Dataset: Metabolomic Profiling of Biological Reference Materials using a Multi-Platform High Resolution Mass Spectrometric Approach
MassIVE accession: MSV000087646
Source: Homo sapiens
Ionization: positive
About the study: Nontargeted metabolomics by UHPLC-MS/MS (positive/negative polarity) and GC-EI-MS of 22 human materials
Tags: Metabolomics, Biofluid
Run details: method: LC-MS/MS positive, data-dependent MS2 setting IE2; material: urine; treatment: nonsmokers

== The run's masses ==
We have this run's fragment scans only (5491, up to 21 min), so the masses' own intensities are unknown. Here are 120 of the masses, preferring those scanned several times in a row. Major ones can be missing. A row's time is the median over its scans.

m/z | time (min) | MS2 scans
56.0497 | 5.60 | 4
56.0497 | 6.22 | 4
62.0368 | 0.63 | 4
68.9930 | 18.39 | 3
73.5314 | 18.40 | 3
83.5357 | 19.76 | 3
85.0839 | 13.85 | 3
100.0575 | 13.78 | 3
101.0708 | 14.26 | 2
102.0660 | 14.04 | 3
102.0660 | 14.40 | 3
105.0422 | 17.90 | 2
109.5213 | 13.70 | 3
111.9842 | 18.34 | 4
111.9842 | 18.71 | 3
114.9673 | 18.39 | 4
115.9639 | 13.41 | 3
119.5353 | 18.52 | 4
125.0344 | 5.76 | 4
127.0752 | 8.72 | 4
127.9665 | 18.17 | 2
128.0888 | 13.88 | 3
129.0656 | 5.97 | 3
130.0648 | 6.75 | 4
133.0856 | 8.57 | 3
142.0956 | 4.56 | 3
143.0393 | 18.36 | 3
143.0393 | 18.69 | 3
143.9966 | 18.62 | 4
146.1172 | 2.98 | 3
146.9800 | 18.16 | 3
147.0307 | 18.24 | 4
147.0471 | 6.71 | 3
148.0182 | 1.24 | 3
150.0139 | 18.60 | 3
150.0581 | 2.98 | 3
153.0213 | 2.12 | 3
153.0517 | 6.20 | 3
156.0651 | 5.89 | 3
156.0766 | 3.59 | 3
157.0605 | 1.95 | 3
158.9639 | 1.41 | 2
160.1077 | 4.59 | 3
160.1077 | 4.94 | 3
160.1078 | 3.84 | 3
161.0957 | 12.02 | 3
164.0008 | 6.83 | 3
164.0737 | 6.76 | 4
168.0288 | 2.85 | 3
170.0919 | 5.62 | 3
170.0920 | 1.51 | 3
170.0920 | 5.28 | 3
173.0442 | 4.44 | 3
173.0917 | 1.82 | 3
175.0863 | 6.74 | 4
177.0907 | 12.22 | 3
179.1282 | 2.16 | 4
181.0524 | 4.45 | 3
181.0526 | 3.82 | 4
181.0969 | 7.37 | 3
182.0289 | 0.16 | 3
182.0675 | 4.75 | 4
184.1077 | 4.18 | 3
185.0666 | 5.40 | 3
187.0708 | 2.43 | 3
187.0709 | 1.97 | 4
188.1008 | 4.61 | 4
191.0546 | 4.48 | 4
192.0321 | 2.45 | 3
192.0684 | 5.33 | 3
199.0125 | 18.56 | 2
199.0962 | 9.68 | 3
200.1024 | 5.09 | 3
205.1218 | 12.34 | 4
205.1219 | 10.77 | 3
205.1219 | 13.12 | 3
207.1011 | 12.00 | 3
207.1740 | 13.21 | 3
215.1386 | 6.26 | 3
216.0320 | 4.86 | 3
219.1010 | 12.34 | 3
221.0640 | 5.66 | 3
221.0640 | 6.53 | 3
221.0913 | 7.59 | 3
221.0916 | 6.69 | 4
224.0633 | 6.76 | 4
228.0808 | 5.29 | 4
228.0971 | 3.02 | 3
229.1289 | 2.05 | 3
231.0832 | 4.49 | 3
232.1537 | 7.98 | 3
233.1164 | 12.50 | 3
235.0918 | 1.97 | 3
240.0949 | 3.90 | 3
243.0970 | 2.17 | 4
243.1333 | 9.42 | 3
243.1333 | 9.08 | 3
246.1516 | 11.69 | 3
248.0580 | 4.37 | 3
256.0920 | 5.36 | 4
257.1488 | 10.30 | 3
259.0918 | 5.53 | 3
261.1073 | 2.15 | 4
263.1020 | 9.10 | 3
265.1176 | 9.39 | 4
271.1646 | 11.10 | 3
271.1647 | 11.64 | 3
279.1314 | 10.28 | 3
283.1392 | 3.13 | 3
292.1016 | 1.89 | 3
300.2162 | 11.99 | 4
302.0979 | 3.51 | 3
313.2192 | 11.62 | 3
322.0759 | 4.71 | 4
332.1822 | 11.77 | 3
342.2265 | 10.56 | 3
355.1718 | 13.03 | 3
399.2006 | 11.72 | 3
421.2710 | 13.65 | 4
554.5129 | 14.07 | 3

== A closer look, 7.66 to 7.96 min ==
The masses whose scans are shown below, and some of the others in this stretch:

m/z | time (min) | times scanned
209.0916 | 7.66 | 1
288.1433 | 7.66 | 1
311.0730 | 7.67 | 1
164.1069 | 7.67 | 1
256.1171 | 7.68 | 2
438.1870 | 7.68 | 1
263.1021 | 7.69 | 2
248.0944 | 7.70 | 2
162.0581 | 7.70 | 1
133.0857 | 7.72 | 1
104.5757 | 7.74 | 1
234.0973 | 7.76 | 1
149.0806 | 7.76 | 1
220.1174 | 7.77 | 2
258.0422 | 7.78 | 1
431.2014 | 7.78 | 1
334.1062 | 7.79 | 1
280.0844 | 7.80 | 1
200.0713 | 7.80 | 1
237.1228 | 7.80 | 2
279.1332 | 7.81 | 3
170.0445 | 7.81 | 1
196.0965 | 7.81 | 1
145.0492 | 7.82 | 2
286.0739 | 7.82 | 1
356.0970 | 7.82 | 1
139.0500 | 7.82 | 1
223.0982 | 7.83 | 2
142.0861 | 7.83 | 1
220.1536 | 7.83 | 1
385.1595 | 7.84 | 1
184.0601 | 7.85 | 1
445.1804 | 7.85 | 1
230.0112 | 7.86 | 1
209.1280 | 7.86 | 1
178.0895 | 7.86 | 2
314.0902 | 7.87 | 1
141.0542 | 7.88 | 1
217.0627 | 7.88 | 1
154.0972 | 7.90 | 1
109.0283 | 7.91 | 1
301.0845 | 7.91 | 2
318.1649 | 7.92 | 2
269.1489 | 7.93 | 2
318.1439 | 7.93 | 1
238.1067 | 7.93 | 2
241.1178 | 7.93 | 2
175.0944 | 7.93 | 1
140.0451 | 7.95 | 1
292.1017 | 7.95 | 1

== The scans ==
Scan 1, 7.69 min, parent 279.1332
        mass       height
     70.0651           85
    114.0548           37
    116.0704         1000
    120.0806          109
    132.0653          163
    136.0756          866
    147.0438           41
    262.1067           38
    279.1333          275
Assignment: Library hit: tyrosyl-proline; C14H18N2O4; [M+H]+; NC(Cc1ccc(O)cc1)C(=O)N1CCCC1C(=O)O. Compound class: Organic acids and derivatives > Carboxylic acids and derivatives.
Assigned peaks: 279.1333 C14H19N2O4+ (precursor); 262.1067 C14H16NO4+; 147.0438 C9H7O2+; 136.0756 C8H10NO+ tyrosine immonium; 132.0653 C5H10NO3+; 120.0806 C8H10N+ phenylalanine immonium; 116.0704 C5H10NO2+; 114.0548 C5H8NO2+; 70.0651 C4H8N+ pyrrolinium (proline/pyrrolidine immonium)

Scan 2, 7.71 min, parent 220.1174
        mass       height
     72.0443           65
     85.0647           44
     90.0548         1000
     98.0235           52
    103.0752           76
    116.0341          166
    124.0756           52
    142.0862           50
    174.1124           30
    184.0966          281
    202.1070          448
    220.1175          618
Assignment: [M+H]+ of pantothenic acid (C9H17NO5); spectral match. CC(C)(CO)C(O)C(=O)NCCC(=O)O. Belongs to Organic oxygen compounds / Organooxygen compounds.
Assigned peaks: 220.1175 C9H18NO5+ (precursor); 202.1070 C9H16NO4+; 184.0966 C9H14NO3+; 174.1124 C8H16NO3+; 142.0862 C7H12NO2+; 124.0756 C7H10NO+; 116.0341 C4H6NO3+; 103.0752 C5H11O2+; 98.0235 C4H4NO2+; 90.0548 C3H8NO2+; 85.0647 C5H9O+; 72.0443 C3H6NO+

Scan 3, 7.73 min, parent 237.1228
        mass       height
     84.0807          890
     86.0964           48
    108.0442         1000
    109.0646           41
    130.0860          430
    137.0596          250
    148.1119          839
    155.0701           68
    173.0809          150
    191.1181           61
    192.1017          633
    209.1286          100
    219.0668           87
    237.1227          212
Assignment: Ion formula C12H17N2O3+; adduct and structure open. Estimated probability 0.97.
Assigned peaks: 237.1227 C12H17N2O3+ (precursor); 209.1286 C11H17N2O2+; 192.1017 C11H14NO2+; 191.1181 C11H15N2O+; 155.0701 C8H11O3+; 148.1119 C10H14N+; 137.0596 C8H9O2+; 130.0860 C6H12NO2+; 109.0646 C7H9O+; 108.0442 C6H6NO+; 86.0964 C5H12N+; 84.0807 C5H10N+

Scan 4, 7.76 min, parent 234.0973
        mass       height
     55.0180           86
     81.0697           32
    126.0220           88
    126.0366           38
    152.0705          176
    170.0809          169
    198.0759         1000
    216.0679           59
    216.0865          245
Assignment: Ion C9H16NO6+, likely [M+H]+ of C9H15NO6; structure open. Estimated probability 0.97. Likely class: Carboxylic acids and derivatives.
Assigned peaks: 216.0865 C9H14NO5+; 198.0759 C9H12NO4+; 170.0809 C8H12NO3+; 152.0705 C8H10NO2+; 55.0180 C3H3O+
Possible structures for C9H15NO6 [M+H]+ (probability): CC(C)(C(=O)O)C(O)C(=O)NCCC(=O)O (0.50); other (0.50)

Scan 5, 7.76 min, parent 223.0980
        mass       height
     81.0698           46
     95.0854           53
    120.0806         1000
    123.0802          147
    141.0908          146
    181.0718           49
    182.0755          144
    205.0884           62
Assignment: Small ions: 141.0908 C8H13O2+, 123.0802 C8H11O+, 120.0806 C8H10N+, 95.0854 C7H11+.

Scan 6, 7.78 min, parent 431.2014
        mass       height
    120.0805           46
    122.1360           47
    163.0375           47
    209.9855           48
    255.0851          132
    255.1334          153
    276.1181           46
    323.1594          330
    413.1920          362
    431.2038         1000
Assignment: Candidate ion formulas, none certain: C19H31N2O9+ 0.85. Top candidate: [M+H]+ of C19H30N2O9. Under C19H31N2O9+: peaks explained: 413.1920 C19H29N2O8+, 323.1594 C16H23N2O5+, 255.1334 C12H19N2O4+, 255.0851 C12H15O6+, 120.0805 C8H10N+. Mass differences fit H2O to 413.1920.

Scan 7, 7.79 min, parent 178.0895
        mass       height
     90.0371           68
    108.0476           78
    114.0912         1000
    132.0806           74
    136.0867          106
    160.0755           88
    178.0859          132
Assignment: Ion C7H16NO2S+, likely [M+H]+ of C7H15NO2S; structure open. Estimated probability 0.95.
Assigned peaks: 114.0912 C6H12NO+; 108.0476 C3H10NOS+; 90.0371 C3H8NS+

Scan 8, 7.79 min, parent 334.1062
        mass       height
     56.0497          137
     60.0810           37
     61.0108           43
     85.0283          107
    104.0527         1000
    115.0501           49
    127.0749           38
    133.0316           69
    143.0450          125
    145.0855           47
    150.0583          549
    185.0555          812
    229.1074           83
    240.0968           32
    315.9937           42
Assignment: Ion C12H20N3O6S+, likely [M+H]+ of C12H19N3O6S; structure open. Estimated probability 0.85. Likely class: Carboxylic acids and derivatives.
Assigned peaks: 229.1074 C11H17O5+; 185.0555 C7H9N2O4+; 150.0583 C5H12NO2S+; 145.0855 C7H13O3+; 143.0450 C5H7N2O3+; 133.0316 C5H9O2S+; 115.0501 C4H7N2O2+; 104.0527 C4H10NS+; 85.0283 C4H5O2+; 61.0108 C2H5S+; 56.0497 C3H6N+

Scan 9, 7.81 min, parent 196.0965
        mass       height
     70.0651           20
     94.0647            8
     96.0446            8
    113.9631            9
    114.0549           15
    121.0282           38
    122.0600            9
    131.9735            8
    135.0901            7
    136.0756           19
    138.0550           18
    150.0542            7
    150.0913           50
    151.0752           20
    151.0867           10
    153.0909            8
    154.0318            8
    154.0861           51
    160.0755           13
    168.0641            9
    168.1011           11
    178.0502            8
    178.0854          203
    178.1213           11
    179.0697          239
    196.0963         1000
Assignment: Ion C10H14NO3+, likely [M+H]+ of C10H13NO3; structure open. Estimated probability 0.75.
Assigned peaks: 196.0963 C10H14NO3+ (precursor); 179.0697 C10H11O3+; 178.0854 C10H12NO2+; 168.1011 C9H14NO2+; 160.0755 C10H10NO+; 154.0861 C8H12NO2+; 151.0752 C9H11O2+; 150.0913 C9H12NO+; 138.0550 C7H8NO2+; 136.0756 C8H10NO+; 121.0282 C7H5O2+; 114.0549 C5H8NO2+; 70.0651 C4H8N+

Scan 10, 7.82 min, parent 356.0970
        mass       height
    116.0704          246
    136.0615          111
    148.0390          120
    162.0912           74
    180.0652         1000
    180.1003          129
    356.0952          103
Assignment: Ion formula probably C15H18NO9+. Estimated probability 0.78. Likely class: Organooxygen compounds.
Assigned peaks: 356.0952 C15H18NO9+ (precursor); 180.0652 C9H10NO3+; 162.0912 C10H12NO+; 148.0390 C8H6NO2+; 116.0704 C5H10NO2+

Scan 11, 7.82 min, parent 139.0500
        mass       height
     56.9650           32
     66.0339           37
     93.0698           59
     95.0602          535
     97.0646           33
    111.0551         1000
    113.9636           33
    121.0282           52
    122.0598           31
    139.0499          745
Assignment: Ion C6H7N2O2+, likely [M+H]+ of C6H6N2O2; structure open. Estimated probability 0.99. Likely class: Diazines.
Assigned peaks: 139.0499 C6H7N2O2+ (precursor); 111.0551 C5H7N2O+; 95.0602 C5H7N2+
Possible structures for C6H6N2O2 [M+H]+ (probability): 5-methylpyrazine-2-carboxylic acid, Cc1cnc(C(=O)O)cn1 (0.13); other (0.87)

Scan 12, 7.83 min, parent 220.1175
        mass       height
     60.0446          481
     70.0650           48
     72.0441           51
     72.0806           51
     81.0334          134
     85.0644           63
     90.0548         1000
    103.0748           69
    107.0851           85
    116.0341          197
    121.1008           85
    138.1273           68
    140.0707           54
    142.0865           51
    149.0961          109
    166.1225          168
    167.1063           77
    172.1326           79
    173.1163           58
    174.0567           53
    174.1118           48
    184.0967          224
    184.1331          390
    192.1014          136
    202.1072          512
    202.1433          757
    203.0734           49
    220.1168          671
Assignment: Tentatively pantothenic acid, CC(C)(CO)C(O)C(=O)NCCC(=O)O (C9H17NO5, [M+H]+). Estimated probability 0.58.
Assigned peaks: 220.1168 C9H18NO5+ (precursor); 202.1072 C9H16NO4+; 184.0967 C9H14NO3+; 174.1118 C8H16NO3+; 142.0865 C7H12NO2+; 140.0707 C7H10NO2+; 116.0341 C4H6NO3+; 107.0851 C8H11+; 103.0748 C5H11O2+; 90.0548 C3H8NO2+; 85.0644 C5H9O+; 81.0334 C5H5O+; 72.0806 C4H10N+; 72.0441 C3H6NO+; 70.0650 C4H8N+; 60.0446 C2H6NO+
Possible structures for C9H17NO5 [M+H]+ (probability): pantothenic acid, CC(C)(CO)C(O)C(=O)NCCC(=O)O (0.58); other (0.42)

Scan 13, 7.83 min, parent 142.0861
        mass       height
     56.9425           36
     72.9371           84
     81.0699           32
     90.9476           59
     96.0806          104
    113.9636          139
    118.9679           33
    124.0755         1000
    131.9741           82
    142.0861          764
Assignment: Ion formula C7H12NO2+; adduct and structure open. Estimated probability 0.99.
Assigned peaks: 142.0861 C7H12NO2+ (precursor); 124.0755 C7H10NO+; 96.0806 C6H10N+

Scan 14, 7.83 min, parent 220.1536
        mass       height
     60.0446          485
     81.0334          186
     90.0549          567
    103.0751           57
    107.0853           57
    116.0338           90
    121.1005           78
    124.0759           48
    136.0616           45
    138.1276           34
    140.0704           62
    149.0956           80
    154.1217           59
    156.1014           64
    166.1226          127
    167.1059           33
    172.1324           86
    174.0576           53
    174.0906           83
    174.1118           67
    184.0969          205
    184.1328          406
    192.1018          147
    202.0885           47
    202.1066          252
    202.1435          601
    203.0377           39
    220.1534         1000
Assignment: Ion formula C10H22NO4+; adduct and structure open. Estimated probability 1.00.
Assigned peaks: 220.1534 C10H22NO4+ (precursor); 202.1435 C10H20NO3+; 184.1328 C10H18NO2+; 174.1118 C8H16NO3+; 172.1324 C9H18NO2+; 167.1059 C10H15O2+; 166.1226 C10H16NO+; 156.1014 C8H14NO2+; 154.1217 C9H16NO+; 149.0956 C10H13O+; 140.0704 C7H10NO2+; 138.1276 C9H16N+; 124.0759 C7H10NO+; 121.1005 C9H13+; 116.0338 C4H6NO3+; 107.0853 C8H11+; 103.0751 C5H11O2+; 90.0549 C3H8NO2+; 81.0334 C5H5O+; 60.0446 C2H6NO+

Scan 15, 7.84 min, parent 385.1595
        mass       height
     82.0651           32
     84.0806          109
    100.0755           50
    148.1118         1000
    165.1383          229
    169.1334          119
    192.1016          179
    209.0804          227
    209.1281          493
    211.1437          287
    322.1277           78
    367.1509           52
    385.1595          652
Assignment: Ion formula probably C17H25N2O8+. This ion alone may not settle the call. Estimated probability 0.64.
Assigned peaks: 385.1595 C17H25N2O8+ (precursor); 322.1277 C16H20NO6+; 211.1437 C11H19N2O2+; 209.1281 C11H17N2O2+; 209.0804 C11H13O4+; 192.1016 C11H14NO2+; 169.1334 C9H17N2O+; 165.1383 C10H17N2+; 148.1118 C10H14N+; 100.0755 C5H10NO+; 84.0806 C5H10N+

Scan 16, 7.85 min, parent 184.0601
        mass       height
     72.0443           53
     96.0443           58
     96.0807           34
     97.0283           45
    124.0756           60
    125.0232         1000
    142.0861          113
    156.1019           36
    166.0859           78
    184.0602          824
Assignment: Ion formula C8H10NO4+; adduct and structure open. Estimated probability 1.00. Likely class: Furans.
Assigned peaks: 184.0602 C8H10NO4+ (precursor); 125.0232 C6H5O3+; 97.0283 C5H5O2+; 96.0443 C5H6NO+; 72.0443 C3H6NO+

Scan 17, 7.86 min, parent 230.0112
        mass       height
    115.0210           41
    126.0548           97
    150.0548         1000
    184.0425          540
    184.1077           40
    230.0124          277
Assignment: Ion formula probably C8H8NO5S+. Estimated probability 0.79.
Assigned peaks: 230.0124 C8H8NO5S+ (precursor); 150.0548 C8H8NO2+; 126.0548 C6H8NO2+; 115.0210 C5H7OS+

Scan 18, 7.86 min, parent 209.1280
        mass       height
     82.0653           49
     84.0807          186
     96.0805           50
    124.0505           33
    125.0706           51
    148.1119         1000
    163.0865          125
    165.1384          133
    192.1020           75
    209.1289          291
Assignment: Ion formula C11H17N2O2+; adduct and structure open. Estimated probability 0.95.
Assigned peaks: 209.1289 C11H17N2O2+ (precursor); 192.1020 C11H14NO2+; 165.1384 C10H17N2+; 163.0865 C9H11N2O+; 148.1119 C10H14N+; 125.0706 C6H9N2O+; 96.0805 C6H10N+; 84.0807 C5H10N+; 82.0653 C5H8N+

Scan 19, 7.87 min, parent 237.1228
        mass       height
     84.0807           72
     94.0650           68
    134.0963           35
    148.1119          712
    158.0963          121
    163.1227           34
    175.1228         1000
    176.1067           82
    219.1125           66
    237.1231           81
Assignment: Ion formula C12H17N2O3+; adduct and structure open. Estimated probability 1.00.
Assigned peaks: 237.1231 C12H17N2O3+ (precursor); 219.1125 C12H15N2O2+; 176.1067 C11H14NO+; 175.1228 C11H15N2+; 158.0963 C11H12N+; 148.1119 C10H14N+; 94.0650 C6H8N+; 84.0807 C5H10N+
Possible structures for C12H18N2O4 [M+H-H2O]+ (probability): pyrraline, NC(CCCCn1c(C=O)ccc1CO)C(=O)O (0.25); other (0.75)

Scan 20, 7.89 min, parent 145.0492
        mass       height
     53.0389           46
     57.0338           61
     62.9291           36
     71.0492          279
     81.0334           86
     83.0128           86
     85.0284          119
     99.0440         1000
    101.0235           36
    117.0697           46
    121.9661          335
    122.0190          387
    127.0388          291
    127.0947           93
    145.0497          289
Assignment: Ion formula C6H9O4+; adduct and structure open. Estimated probability 1.00.
Assigned peaks: 145.0497 C6H9O4+ (precursor); 127.0388 C6H7O3+; 99.0440 C5H7O2+; 85.0284 C4H5O2+; 83.0128 C4H3O2+; 81.0334 C5H5O+; 71.0492 C4H7O+; 57.0338 C3H5O+; 53.0389 C4H5+

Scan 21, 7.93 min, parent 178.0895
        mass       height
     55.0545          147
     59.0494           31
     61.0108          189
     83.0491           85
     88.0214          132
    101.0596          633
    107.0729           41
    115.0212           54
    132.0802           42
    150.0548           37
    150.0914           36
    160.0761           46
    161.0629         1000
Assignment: Ion formula C7H16NO2S+; adduct and structure open. Estimated probability 1.00.
Assigned peaks: 161.0629 C7H13O2S+; 115.0212 C5H7OS+; 101.0596 C5H9O2+; 88.0214 C3H6NS+; 83.0491 C5H7O+; 61.0108 C2H5S+; 55.0545 C4H7+
Possible structures for C7H15NO2S [M+H]+ (probability): 5-(2-aminoethylsulfanyl)pentanoic acid, NCCSCCCCC(=O)O (0.45); 4-(2-aminoethylsulfanyl)pentanoic acid, CC(CCC(=O)O)SCCN (0.04); other (0.51)

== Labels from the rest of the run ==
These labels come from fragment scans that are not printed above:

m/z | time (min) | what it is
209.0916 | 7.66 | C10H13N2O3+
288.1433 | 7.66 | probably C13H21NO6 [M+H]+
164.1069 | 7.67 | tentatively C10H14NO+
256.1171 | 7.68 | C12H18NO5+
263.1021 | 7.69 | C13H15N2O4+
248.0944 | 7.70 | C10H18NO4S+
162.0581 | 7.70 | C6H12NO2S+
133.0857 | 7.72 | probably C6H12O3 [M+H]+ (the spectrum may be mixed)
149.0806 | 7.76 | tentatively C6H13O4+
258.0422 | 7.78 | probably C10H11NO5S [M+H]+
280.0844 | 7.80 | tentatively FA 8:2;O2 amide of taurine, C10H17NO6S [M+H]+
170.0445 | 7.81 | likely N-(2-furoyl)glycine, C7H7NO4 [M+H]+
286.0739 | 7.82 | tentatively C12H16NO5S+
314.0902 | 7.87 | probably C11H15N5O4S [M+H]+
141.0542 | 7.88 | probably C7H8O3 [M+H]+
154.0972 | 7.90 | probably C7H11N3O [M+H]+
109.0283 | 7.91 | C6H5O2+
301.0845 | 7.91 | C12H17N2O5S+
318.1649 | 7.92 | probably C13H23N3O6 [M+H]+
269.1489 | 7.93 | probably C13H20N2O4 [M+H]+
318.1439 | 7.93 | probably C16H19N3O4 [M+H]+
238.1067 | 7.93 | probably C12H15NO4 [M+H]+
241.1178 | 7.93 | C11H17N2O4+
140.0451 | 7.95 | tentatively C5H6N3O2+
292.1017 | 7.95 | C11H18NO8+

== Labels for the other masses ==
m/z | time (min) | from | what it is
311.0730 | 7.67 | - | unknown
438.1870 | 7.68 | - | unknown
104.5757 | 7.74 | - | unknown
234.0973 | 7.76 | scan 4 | probably C9H15NO6 [M+H]+
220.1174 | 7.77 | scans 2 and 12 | putatively pantothenic acid, C9H17NO5 [M+H]+
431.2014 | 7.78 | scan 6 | unknown
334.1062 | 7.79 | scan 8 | probably C12H19N3O6S [M+H]+
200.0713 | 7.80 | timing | probably [M+Na]+ of the molecule that gives 178.0895 (C7H15NO2S)
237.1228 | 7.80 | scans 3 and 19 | C12H17N2O3+
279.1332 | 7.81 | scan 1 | putatively tyrosyl-proline, C14H18N2O4 [M+H]+
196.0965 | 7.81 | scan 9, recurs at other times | probably C10H13NO3 [M+H]+ (perhaps background, or a peak's tail)
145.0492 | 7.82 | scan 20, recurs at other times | C6H9O4+ (perhaps background, or a peak's tail)
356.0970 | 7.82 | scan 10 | tentatively C15H18NO9+
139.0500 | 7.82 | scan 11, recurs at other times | probably C6H6N2O2 [M+H]+ (perhaps background, or a peak's tail)
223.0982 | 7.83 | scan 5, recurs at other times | unknown (perhaps background, or a peak's tail)
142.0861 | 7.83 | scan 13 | C7H12NO2+
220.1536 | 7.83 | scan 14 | C10H22NO4+
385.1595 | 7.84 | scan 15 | tentatively C17H25N2O8+
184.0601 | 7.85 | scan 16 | C8H10NO4+
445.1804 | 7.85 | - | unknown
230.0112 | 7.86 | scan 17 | tentatively C8H8NO5S+
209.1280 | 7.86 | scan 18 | C11H17N2O2+
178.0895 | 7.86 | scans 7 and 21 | probably C7H15NO2S [M+H]+
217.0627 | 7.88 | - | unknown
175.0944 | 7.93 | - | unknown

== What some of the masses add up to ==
- At 7.86 min, 2 masses probably come from one molecule, C7H15NO2S: 178.0895 [M+H]+ and 200.0713 [M+Na]+.